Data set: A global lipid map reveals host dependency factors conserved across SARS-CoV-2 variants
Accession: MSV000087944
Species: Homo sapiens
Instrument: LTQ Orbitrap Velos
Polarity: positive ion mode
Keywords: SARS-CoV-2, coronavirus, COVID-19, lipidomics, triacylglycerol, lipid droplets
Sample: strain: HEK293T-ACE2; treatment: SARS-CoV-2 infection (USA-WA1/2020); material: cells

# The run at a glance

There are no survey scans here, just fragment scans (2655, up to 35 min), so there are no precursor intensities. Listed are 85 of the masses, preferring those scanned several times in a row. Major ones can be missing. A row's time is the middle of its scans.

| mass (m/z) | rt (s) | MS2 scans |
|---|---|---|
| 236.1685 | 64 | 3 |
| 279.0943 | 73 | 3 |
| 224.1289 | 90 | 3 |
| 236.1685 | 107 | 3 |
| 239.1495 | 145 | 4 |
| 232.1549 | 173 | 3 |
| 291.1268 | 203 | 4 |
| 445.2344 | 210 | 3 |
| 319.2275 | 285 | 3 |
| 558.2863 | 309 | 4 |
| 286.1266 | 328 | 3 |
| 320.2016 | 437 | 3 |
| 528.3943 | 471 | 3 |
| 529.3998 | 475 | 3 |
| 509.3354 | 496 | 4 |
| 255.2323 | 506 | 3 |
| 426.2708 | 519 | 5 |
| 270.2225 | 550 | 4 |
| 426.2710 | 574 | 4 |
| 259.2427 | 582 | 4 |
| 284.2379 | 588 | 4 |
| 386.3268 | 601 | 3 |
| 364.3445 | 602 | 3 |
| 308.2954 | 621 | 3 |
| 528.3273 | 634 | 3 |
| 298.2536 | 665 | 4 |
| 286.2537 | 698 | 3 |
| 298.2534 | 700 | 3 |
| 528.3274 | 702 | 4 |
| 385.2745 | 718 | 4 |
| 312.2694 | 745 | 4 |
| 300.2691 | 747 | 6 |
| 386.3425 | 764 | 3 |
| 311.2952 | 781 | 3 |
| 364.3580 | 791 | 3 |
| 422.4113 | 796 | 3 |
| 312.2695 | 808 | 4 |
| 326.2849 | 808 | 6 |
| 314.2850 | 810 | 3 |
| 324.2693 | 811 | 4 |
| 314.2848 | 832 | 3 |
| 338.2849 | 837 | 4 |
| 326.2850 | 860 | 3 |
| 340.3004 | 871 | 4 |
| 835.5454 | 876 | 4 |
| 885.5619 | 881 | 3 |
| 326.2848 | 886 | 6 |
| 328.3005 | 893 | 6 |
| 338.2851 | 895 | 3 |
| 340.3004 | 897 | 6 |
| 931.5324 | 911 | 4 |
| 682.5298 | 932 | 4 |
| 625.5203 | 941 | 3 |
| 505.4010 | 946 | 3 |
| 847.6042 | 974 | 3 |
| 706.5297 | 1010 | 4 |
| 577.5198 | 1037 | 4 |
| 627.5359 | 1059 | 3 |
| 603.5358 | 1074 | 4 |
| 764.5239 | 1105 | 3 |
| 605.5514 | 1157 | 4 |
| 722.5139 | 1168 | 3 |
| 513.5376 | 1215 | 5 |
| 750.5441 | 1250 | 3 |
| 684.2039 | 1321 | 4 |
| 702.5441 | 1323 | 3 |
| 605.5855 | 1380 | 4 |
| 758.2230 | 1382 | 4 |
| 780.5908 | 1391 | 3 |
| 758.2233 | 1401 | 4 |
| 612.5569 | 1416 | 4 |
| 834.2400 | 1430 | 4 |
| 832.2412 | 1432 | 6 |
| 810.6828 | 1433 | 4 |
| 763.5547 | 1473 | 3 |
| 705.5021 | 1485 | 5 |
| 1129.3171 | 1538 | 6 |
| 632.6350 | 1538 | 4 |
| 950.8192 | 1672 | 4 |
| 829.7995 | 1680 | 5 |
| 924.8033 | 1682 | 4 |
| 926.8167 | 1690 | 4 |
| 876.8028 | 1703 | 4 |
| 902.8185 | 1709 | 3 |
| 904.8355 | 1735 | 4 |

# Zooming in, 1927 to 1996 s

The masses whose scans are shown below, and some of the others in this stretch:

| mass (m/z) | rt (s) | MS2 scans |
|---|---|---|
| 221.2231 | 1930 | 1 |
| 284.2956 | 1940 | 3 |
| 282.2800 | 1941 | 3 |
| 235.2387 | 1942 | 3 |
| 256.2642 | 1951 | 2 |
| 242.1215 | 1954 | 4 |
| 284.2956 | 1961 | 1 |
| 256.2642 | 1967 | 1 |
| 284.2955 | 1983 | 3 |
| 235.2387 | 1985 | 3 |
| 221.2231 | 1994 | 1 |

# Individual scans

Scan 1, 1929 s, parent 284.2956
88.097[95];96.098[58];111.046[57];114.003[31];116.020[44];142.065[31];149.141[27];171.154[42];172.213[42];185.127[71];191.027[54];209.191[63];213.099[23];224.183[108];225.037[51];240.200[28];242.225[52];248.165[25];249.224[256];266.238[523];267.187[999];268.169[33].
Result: Best ion formula, uncertain: C18H38NO+. Some main peaks are unassigned, so the spectrum may be mixed.

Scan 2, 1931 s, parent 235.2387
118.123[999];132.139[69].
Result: Best ion formula, uncertain: C12H31N2O2+. (p = 0.58).
Fragment ions: 132.139 C7H18NO+ loss of C5H13NO | 118.123 C6H16NO+ loss of C6H15NO

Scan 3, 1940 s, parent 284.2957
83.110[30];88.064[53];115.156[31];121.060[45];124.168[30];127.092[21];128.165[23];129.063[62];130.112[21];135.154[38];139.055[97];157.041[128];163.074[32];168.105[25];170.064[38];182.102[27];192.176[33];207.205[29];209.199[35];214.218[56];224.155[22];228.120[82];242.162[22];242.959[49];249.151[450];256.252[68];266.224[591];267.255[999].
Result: Best ion formula, uncertain: C18H38NO+. Some main peaks are unassigned, so the spectrum may be mixed.

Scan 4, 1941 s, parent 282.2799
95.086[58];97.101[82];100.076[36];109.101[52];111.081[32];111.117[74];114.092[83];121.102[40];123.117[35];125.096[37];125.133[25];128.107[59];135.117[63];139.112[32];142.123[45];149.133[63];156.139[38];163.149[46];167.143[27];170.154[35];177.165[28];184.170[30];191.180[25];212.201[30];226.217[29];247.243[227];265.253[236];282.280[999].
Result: A weak lead: FA 18:1 amide, C18H35NO, [M+H]+. (p = 0.61).
Fragment ions: 282.280 C18H36NO+ (precursor) | 265.253 C18H33O+ loss of NH3 | 247.243 C18H31+ loss of H2O + NH3 | 226.217 C14H28NO+ loss of C4H8 | 212.201 C13H26NO+ loss of C5H10 | 184.170 C11H22NO+ loss of C7H14 | 170.154 C10H20NO+ loss of C8H16 | 167.143 C11H19O+ loss of C7H17N | 156.139 C9H18NO+ loss of C9H18 | 149.133 C11H17+ | 142.123 C8H16NO+ loss of C10H20 | 139.112 C9H15O+ loss of C9H21N | 135.117 C10H15+ | 128.107 C7H14NO+ loss of C11H22 | 125.133 C9H17+ loss of C9H19NO | 125.096 C8H13O+ loss of C10H23N | 123.117 C9H15+ loss of C9H21NO | 121.102 C9H13+ | 114.092 C6H12NO+ loss of C12H24 | 111.117 C8H15+ loss of C10H21NO | 111.081 C7H11O+ loss of C11H25N | 109.101 C8H13+ loss of C10H23NO | 100.076 C5H10NO+ loss of C13H26 | 97.101 C7H13+ loss of C11H23NO | 95.086 C7H11+ loss of C11H25NO

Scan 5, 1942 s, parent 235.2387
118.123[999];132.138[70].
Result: Best ion formula, uncertain: C12H31N2O2+. (p = 0.71).
Fragment ions: 132.138 C7H18NO+ loss of C5H13NO | 118.123 C6H16NO+ loss of C6H15NO

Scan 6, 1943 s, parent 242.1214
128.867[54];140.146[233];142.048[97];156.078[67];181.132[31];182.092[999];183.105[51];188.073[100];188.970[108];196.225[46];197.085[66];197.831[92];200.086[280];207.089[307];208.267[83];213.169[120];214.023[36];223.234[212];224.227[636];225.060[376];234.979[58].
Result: Best ion formula, uncertain: C12H20NO2S+. This scan alone may not settle the call. Some main peaks are unassigned, so the spectrum may be mixed.

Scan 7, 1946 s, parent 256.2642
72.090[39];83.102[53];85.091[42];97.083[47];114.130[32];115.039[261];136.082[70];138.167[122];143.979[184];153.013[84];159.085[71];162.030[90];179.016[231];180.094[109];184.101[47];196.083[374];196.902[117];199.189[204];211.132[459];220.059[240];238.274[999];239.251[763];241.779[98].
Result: Best ion formula, uncertain: C16H34NO+. This scan alone may not settle the call. Some main peaks are unassigned, so the spectrum may be mixed.

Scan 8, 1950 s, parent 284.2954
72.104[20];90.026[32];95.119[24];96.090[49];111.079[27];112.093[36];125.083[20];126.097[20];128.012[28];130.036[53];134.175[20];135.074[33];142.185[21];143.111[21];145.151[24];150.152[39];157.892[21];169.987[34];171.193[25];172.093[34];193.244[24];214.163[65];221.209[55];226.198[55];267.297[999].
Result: Best ion formula, uncertain: C18H38NO+. Some main peaks are unassigned, so the spectrum may be mixed.

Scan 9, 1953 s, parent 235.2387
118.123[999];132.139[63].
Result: Best ion formula, uncertain: C12H31N2O2+. (p = 0.59).
Fragment ions: 132.139 C7H18NO+ loss of C5H13NO | 118.123 C6H16NO+ loss of C6H15NO

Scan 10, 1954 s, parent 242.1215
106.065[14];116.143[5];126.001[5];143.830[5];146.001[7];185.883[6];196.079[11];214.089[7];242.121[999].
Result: C12H20NO2S+; most likely C12H19NO2S as [M+H]+. No structure assigned. (p = 0.85).
Fragment ions: 242.121 C12H20NO2S+ (precursor) | 214.089 C10H16NO2S+ loss of C2H4 | 196.079 C10H14NOS+ loss of C2H6O | 126.001 C5H4NOS+ loss of C7H16O | 106.065 C7H8N+ loss of C5H12O2S

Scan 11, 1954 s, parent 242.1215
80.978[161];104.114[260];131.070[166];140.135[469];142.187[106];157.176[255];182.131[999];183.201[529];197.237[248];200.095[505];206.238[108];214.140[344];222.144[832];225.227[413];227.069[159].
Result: Best ion formula, uncertain: C12H20NO2S+. This scan alone may not settle the call. Some main peaks are unassigned, so the spectrum may be mixed.

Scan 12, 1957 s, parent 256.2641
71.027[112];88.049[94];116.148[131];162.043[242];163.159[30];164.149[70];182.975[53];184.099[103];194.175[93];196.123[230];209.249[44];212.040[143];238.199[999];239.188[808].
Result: Best ion formula, uncertain: C16H34NO+. Some main peaks are unassigned, so the spectrum may be mixed.

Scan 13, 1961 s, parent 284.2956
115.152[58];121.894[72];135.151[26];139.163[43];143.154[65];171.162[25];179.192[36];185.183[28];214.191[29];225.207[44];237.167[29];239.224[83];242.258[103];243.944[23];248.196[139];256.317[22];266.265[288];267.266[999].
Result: Best ion formula, uncertain: C18H38NO+.

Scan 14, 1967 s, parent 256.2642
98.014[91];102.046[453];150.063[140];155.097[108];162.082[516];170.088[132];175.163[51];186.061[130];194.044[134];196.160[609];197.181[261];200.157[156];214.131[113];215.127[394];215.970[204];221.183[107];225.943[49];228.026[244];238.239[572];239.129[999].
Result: Best ion formula, uncertain: C16H34NO+. This scan alone may not settle the call. Some main peaks are unassigned, so the spectrum may be mixed.

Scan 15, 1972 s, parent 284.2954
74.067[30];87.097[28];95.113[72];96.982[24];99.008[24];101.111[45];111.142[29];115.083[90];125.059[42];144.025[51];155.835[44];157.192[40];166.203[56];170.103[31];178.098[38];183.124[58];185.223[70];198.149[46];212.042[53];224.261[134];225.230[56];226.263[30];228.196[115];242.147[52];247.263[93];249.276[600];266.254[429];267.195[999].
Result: Best ion formula, uncertain: C18H38NO+. Some main peaks are unassigned, so the spectrum may be mixed.

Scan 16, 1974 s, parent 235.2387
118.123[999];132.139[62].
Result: The ion is C12H31N2O2+. This scan alone may not settle the call. (p = 0.95).
Fragment ions: 132.139 C7H18NO+ loss of C5H13NO | 118.123 C6H16NO+ loss of C6H15NO

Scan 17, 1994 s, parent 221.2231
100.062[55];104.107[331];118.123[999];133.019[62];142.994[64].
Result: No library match. No formula scored well. Small ions: 118.123 C6H16NO+, 104.107 C5H14NO+. Possible markers: 104.107 (choline).

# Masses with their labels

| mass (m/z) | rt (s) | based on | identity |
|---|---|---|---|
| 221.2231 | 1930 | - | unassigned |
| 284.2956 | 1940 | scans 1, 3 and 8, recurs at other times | tentatively C18H38NO+ (the spectrum may be mixed) (perhaps background, or a peak's tail) |
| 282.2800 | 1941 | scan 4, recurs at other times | tentatively FA 18:1 amide, C18H35NO [M+H]+, usually a lab contaminant (perhaps background, or a peak's tail) |
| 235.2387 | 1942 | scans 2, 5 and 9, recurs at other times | tentatively C12H31N2O2+ (perhaps background, or a peak's tail) |
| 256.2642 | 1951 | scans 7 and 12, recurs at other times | tentatively C16H34NO+ (the spectrum may be mixed) (perhaps background, or a peak's tail) |
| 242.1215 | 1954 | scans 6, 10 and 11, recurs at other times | probably C12H19NO2S [M+H]+ (perhaps background, or a peak's tail) |
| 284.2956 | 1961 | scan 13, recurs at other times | tentatively C18H38NO+ (perhaps background, or a peak's tail) |
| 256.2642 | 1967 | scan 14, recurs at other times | tentatively C16H34NO+ (the spectrum may be mixed) (perhaps background, or a peak's tail) |
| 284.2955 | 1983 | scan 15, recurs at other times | tentatively C18H38NO+ (the spectrum may be mixed) (perhaps background, or a peak's tail) |
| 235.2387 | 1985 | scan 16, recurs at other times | probably C12H31N2O2+ (perhaps background, or a peak's tail) |
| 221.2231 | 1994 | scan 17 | unassigned |